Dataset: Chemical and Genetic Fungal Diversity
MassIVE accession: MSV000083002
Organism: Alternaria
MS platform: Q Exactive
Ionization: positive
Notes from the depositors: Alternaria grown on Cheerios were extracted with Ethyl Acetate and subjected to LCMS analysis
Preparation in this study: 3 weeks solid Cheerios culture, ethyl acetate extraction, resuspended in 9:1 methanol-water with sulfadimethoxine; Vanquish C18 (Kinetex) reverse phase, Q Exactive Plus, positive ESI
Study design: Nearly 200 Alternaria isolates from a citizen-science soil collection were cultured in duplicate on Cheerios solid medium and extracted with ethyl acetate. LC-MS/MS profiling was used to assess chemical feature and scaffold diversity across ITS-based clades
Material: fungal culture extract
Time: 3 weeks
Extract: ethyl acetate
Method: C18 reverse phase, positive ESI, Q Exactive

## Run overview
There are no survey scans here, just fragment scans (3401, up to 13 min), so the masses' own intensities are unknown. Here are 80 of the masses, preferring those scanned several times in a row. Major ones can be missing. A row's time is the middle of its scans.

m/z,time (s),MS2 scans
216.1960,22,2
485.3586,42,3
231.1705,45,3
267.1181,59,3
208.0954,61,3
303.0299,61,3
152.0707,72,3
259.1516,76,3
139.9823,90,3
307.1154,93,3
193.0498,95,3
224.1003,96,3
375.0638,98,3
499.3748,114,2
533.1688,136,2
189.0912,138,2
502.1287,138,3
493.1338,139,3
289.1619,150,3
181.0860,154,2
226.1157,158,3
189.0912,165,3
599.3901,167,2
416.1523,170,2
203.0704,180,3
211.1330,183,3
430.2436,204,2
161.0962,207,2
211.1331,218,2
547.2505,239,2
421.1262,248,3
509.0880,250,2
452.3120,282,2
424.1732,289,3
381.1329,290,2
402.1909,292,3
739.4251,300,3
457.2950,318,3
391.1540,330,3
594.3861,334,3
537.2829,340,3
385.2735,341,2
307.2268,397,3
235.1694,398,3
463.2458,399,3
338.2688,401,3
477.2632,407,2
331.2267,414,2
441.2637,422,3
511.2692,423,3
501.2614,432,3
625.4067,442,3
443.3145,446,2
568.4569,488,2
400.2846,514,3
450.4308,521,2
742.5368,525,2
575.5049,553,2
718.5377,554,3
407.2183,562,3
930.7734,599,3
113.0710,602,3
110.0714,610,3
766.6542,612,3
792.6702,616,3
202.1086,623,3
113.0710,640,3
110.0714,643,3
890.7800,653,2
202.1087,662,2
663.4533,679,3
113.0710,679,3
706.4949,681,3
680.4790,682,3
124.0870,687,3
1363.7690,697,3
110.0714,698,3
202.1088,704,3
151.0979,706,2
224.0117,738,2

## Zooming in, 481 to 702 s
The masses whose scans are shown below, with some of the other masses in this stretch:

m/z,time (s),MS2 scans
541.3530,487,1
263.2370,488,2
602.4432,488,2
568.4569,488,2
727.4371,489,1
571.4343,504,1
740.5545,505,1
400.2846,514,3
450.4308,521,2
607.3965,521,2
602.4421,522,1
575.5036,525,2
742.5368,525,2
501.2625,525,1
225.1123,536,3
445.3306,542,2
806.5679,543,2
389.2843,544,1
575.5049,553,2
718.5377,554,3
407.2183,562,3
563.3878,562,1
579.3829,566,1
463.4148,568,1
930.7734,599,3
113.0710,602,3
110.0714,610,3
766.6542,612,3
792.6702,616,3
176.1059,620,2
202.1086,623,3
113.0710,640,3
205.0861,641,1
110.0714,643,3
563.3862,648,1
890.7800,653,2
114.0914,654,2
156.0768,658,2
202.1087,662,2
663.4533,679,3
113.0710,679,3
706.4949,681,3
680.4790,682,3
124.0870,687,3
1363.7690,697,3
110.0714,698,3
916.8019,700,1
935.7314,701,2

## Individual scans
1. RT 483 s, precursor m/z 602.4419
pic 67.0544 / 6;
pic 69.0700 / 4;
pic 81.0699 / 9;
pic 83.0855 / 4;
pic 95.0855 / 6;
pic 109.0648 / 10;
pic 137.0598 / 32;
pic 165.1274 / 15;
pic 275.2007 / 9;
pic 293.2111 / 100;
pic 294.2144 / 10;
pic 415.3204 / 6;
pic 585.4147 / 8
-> Best ion formula, uncertain: C36H60NO6+. Another ion of the same compound would help confirm this. (p = 0.75).
Peaks: 67.0544: C5H7+; 69.0700: C5H9+; 81.0699: C6H9+; 83.0855: C6H11+; 95.0855: C7H11+; 109.0648: C7H9O+; 137.0598: C8H9O2+; 165.1274: C11H17O+; 275.2007: C18H27O2+; 293.2111: C18H29O3+; 415.3204: C27H43O3+; 585.4147: C36H57O6+ loss of NH3

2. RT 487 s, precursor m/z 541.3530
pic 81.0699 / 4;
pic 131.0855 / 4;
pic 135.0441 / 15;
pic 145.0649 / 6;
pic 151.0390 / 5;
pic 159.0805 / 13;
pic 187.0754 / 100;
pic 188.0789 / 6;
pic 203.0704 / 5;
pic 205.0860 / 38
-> Tentative formulas, best first: C33H49O6+ 0.82. If C33H49O6+: assigned ions: 205.0860 C12H13O3+, 203.0704 C12H11O3+, 187.0754 C12H11O2+, 159.0805 C11H11O+, 151.0390 C8H7O3+, 145.0649 C10H9O+, 135.0441 C8H7O2+, 131.0855 C10H11+, 81.0699 C6H9+. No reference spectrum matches.

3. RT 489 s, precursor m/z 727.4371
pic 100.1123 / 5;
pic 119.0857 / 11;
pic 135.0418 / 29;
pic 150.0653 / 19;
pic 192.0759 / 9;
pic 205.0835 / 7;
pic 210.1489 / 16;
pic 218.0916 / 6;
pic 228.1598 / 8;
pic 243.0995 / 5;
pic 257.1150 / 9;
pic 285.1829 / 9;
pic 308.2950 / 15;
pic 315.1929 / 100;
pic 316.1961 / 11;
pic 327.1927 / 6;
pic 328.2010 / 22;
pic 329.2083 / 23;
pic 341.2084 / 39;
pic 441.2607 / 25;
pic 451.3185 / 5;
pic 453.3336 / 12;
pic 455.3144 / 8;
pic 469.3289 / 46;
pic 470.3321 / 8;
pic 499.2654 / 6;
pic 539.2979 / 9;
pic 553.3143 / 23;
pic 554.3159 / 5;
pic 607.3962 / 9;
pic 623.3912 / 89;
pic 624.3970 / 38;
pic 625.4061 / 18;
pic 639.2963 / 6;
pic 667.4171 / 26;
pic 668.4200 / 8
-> Neutral losses: C2H4O2 to 667.4171. Low-mass fragments fit 119.0857 C9H11+. No confident formula. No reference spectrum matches.

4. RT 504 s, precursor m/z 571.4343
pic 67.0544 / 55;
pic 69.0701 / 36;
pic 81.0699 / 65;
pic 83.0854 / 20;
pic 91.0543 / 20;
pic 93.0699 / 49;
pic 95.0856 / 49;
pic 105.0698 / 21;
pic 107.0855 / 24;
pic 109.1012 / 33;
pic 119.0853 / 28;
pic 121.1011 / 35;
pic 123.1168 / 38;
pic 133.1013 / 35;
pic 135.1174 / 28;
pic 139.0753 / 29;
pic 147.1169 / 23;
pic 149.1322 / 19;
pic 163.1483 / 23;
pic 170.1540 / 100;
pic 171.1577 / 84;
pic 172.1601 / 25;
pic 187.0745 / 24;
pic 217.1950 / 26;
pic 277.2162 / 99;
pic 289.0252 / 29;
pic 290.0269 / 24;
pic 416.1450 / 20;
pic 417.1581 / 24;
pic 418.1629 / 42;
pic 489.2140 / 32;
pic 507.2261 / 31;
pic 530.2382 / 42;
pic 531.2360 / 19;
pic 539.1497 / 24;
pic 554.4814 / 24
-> Low-mass fragments fit 170.1540 C10H20NO+, 163.1483 C12H19+, 149.1322 C11H17+, 147.1169 C11H15+, 135.1174 C10H15+, 133.1013 C10H13+, 123.1168 C9H15+, 121.1011 C9H13+, 119.0853 C9H11+, 109.1012 C8H13+, 107.0855 C8H11+, 105.0698 C8H9+, 95.0856 C7H11+, 93.0699 C7H9+, 91.0543 C7H7+, 83.0854 C6H11+, 81.0699 C6H9+, 69.0701 C5H9+, 67.0544 C5H7+. No confident formula. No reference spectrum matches.

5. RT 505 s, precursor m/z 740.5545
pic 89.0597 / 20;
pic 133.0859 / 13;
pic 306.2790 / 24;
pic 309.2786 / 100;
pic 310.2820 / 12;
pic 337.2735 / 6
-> Ion formula C38H78NO12+; adduct and structure open. (p = 1.00). Likely class: Fatty Acyls.
Peaks: 89.0597: C4H9O2+; 133.0859: C6H13O3+; 306.2790: C20H36NO+; 309.2786: C20H37O2+; 337.2735: C21H37O3+

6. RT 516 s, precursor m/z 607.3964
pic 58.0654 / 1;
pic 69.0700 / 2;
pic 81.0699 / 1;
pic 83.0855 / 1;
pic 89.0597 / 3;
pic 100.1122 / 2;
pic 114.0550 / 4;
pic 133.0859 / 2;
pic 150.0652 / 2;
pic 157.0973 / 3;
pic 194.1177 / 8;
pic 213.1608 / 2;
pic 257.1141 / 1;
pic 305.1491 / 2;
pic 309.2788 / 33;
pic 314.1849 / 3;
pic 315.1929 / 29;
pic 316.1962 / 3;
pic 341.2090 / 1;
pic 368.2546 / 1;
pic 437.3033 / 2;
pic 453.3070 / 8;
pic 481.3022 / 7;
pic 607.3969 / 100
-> Ion formula C36H56NaO6+; adduct and structure open. Another ion of the same compound would help confirm this. (p = 0.93).
Peaks: 69.0700: C5H9+; 81.0699: C6H9+; 83.0855: C6H11+; 257.1141: C14H18NaO3+; 309.2788: C20H37O2+; 314.1849: C18H27NaO3+•; 315.1929: C18H28NaO3+; 341.2090: C20H30NaO3+; 437.3033: C27H42NaO3+; 607.3969: precursor

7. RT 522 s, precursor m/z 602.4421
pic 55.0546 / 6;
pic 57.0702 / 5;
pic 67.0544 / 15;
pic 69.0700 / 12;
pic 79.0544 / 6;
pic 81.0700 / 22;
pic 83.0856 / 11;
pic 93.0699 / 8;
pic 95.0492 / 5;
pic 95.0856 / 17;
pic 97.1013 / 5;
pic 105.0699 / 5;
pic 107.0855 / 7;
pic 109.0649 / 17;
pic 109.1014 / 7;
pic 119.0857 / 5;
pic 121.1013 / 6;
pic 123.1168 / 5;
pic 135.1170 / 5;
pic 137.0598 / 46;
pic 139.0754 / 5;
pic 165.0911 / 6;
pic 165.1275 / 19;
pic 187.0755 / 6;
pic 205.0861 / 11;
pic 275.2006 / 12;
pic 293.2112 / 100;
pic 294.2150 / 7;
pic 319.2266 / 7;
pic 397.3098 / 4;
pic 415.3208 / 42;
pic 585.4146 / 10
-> Best ion formula, uncertain: C36H60NO6+. Another ion of the same compound would help confirm this. (p = 0.72).
Peaks: 55.0546: C4H7+; 57.0702: C4H9+; 67.0544: C5H7+; 69.0700: C5H9+; 79.0544: C6H7+; 81.0700: C6H9+; 83.0856: C6H11+; 93.0699: C7H9+; 95.0492: C6H7O+; 95.0856: C7H11+; 97.1013: C7H13+; 105.0699: C8H9+; 107.0855: C8H11+; 109.0649: C7H9O+; 109.1014: C8H13+; 119.0857: C9H11+; 121.1013: C9H13+; 123.1168: C9H15+; 135.1170: C10H15+; 137.0598: C8H9O2+; 139.0754: C8H11O2+; 165.0911: C10H13O2+; 165.1275: C11H17O+; 187.0755: C12H11O2+; 205.0861: C12H13O3+; 275.2006: C18H27O2+; 293.2112: C18H29O3+; 319.2266: C20H31O3+; 397.3098: C27H41O2+; 415.3208: C27H43O3+; 585.4146: C36H57O6+ loss of NH3

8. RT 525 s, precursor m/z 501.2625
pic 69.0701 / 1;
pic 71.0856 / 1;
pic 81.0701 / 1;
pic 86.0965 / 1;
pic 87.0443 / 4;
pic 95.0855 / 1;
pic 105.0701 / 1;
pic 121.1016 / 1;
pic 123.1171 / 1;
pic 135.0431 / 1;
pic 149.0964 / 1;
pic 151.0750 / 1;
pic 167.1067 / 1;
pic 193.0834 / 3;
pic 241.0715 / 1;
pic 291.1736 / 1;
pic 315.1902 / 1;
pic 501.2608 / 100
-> Low-mass fragments fit 149.0964 C10H13O+, 123.1171 C9H15+, 121.1016 C9H13+, 105.0701 C8H9+, 95.0855 C7H11+, 87.0443 C4H7O2+, 86.0965 C5H12N+, 81.0701 C6H9+, 71.0856 C5H11+, 69.0701 C5H9+. No confident formula. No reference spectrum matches.

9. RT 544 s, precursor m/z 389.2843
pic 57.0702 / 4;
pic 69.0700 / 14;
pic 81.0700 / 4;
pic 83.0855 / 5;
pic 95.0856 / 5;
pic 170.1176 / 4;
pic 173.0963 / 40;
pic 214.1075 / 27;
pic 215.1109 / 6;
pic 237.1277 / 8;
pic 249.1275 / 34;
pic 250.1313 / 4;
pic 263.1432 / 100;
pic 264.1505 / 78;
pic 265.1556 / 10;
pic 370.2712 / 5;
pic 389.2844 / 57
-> Best ion formula, uncertain: C28H37O+. Another ion of the same compound would help confirm this. (p = 0.59).
Peaks: 57.0702: C4H9+; 69.0700: C5H9+; 81.0700: C6H9+; 83.0855: C6H11+; 95.0856: C7H11+; 173.0963: C12H13O+; 237.1277: C17H17O+; 249.1275: C18H17O+; 263.1432: C19H19O+; 264.1505: C19H20O+•; 389.2844: precursor

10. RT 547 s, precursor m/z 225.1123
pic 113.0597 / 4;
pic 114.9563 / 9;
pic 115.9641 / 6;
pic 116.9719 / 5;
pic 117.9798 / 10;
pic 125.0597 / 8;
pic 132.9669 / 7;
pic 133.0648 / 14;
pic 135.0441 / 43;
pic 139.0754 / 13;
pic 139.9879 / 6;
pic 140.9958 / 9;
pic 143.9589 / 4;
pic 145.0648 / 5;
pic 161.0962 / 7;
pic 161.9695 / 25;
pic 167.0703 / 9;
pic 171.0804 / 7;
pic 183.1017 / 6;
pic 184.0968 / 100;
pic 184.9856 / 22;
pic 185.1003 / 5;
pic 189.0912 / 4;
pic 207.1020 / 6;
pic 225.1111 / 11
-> Ion C12H17O4+, likely [M+H]+ of C12H16O4; structure open. Much of the strong signal is not assigned to this ion.

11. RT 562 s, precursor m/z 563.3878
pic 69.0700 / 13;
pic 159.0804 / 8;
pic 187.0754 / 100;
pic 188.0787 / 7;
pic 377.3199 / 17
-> Low-mass fragments fit 69.0700 C5H9+. Tentative formulas, best first: C32H55N2O4S+ 0.16. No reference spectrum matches.

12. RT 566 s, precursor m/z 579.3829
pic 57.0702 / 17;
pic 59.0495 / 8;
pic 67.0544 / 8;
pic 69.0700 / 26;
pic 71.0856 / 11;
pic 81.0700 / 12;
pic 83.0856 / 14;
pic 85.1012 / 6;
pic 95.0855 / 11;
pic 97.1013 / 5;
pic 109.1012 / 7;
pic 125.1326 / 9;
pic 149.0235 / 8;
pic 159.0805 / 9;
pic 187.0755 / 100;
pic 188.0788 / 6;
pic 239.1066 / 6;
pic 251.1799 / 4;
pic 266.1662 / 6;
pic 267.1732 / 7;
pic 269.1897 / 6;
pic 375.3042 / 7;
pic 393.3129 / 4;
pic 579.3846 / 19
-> Tentative formulas, best first: C40H51O3+ 0.63; C32H55N2O5S+ 0.11. If right, neutral C40H50O3, [M+H]+. If C40H51O3+: assigned product ions: 375.3042 C28H39+, 269.1897 C19H25O+, 251.1799 C19H23+, 239.1066 C16H15O2+, 187.0755 C12H11O2+, 159.0805 C11H11O+, 149.0235 C8H5O3+, 125.1326 C9H17+, 109.1012 C8H13+, 97.1013 C7H13+, 95.0855 C7H11+, 85.1012 C6H13+, 83.0856 C6H11+, 81.0700 C6H9+, 71.0856 C5H11+, 69.0700 C5H9+, 67.0544 C5H7+, 59.0495 C3H7O+, 57.0702 C4H9+. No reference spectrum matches.

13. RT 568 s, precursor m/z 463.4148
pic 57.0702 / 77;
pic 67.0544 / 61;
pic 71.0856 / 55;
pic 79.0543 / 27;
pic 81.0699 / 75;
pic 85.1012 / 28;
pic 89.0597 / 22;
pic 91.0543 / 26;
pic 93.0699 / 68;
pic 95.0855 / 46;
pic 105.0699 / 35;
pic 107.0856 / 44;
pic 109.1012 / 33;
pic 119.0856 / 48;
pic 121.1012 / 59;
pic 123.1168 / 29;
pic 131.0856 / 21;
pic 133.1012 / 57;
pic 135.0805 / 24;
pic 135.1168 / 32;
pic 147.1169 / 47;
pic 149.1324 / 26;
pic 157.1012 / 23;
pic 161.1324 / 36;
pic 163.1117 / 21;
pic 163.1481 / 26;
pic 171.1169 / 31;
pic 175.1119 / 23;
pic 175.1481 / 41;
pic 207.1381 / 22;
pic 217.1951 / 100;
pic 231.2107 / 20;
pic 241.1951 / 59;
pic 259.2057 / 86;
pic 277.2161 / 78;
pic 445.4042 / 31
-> Best ion formula, uncertain: C30H55O3+. (p = 0.63).
Peaks: 57.0702: C4H9+; 67.0544: C5H7+; 71.0856: C5H11+; 79.0543: C6H7+; 81.0699: C6H9+; 85.1012: C6H13+; 91.0543: C7H7+; 93.0699: C7H9+; 95.0855: C7H11+; 105.0699: C8H9+; 107.0856: C8H11+; 109.1012: C8H13+; 119.0856: C9H11+; 121.1012: C9H13+; 123.1168: C9H15+; 131.0856: C10H11+; 133.1012: C10H13+; 135.0805: C9H11O+; 135.1168: C10H15+; 147.1169: C11H15+; 149.1324: C11H17+; 157.1012: C12H13+; 161.1324: C12H17+; 163.1117: C11H15O+; 163.1481: C12H19+; 171.1169: C13H15+; 175.1119: C12H15O+; 175.1481: C13H19+; 207.1381: C13H19O2+; 217.1951: C16H25+; 231.2107: C17H27+; 241.1951: C18H25+; 277.2161: C18H29O2+; 445.4042: C30H53O2+ loss of H2O

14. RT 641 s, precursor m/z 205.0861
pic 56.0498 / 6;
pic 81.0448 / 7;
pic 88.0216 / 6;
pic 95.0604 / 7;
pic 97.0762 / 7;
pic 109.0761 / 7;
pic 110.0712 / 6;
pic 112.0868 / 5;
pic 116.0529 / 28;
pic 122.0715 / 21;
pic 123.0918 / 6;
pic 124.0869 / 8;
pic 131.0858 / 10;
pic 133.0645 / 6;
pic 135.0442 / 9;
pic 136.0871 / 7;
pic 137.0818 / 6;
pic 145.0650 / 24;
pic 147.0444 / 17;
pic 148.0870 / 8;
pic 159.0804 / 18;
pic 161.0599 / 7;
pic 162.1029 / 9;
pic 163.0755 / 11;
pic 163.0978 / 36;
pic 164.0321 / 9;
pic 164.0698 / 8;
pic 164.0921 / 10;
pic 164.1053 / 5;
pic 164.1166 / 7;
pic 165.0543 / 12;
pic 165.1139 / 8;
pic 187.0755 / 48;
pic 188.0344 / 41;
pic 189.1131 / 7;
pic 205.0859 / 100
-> Ion formula C12H13O3+; adduct and structure open.

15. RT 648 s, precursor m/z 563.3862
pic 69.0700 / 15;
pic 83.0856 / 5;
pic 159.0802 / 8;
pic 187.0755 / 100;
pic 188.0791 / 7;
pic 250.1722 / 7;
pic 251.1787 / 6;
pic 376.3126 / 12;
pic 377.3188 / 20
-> Low-mass fragments fit 83.0856 C6H11+, 69.0700 C5H9+. No confident formula. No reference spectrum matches.

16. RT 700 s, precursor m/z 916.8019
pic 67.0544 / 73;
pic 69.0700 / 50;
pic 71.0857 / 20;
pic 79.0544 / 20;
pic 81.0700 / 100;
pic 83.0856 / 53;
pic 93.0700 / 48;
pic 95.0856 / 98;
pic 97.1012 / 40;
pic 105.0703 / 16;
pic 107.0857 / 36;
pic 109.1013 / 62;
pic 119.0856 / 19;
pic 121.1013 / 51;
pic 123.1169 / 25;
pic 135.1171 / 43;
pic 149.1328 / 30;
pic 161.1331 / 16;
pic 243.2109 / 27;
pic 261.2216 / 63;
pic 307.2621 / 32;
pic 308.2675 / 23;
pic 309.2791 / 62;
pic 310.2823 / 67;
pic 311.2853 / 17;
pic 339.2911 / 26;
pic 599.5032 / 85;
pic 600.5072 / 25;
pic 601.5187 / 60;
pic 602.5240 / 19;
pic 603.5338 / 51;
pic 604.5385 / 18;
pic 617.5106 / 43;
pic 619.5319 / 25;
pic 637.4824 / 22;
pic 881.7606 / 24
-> Low-mass fragments fit 161.1331 C12H17+, 149.1328 C11H17+, 135.1171 C10H15+, 123.1169 C9H15+, 121.1013 C9H13+, 119.0856 C9H11+, 109.1013 C8H13+, 107.0857 C8H11+, 105.0703 C8H9+, 97.1012 C7H13+, 95.0856 C7H11+, 93.0700 C7H9+, 83.0856 C6H11+, 81.0700 C6H9+, 79.0544 C6H7+, 71.0857 C5H11+, 69.0700 C5H9+, 67.0544 C5H7+. No confident formula. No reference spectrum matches.

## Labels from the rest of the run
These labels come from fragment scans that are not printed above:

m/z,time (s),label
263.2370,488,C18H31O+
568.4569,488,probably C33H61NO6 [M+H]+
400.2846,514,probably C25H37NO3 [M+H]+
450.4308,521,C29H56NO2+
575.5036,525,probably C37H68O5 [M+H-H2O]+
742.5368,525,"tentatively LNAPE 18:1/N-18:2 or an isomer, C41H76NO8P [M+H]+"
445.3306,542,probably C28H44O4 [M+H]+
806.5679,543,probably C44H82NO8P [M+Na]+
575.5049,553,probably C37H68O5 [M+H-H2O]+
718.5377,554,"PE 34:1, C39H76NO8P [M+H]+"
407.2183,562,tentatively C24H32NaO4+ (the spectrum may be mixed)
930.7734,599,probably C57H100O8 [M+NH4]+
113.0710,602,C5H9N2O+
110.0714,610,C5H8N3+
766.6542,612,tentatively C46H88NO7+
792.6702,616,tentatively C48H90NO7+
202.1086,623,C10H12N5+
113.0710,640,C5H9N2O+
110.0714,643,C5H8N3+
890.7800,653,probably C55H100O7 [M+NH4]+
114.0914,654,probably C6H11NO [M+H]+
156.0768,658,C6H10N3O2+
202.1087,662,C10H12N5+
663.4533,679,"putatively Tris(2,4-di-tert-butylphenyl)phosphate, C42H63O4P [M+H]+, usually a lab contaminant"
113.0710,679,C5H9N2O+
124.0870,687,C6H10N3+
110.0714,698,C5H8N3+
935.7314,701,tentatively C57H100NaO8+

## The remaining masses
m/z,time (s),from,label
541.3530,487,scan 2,unknown
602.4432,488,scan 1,tentatively C36H60NO6+
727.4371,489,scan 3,unknown
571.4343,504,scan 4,unknown
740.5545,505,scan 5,C38H78NO12+
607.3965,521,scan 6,probably C36H56NaO6+
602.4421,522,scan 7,tentatively C36H60NO6+
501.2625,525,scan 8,unknown
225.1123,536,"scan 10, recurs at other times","probably C12H16O4 [M+H]+ (the spectrum may be mixed) (perhaps background, or a peak's tail)"
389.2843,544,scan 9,tentatively C28H37O+
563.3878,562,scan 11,unknown
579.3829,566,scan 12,unknown
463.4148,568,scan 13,tentatively C30H55O3+
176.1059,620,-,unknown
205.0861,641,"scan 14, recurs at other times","probably C12H13O3+ (perhaps background, or a peak's tail)"
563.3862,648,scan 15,unknown
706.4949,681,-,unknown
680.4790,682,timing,"probably [M+NH4]+ of the molecule that gives 663.4533 (putatively Tris(2,4-di-tert-butylphenyl)phosphate), usually a lab contaminant"
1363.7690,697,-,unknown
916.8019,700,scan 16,unknown

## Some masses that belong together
- At 679 s, 2 masses probably come from one molecule, putatively Tris(2,4-di-tert-butylphenyl)phosphate (C42H63O4P), usually a lab contaminant: 663.4533 [M+H]+ and 680.4790 [M+NH4]+.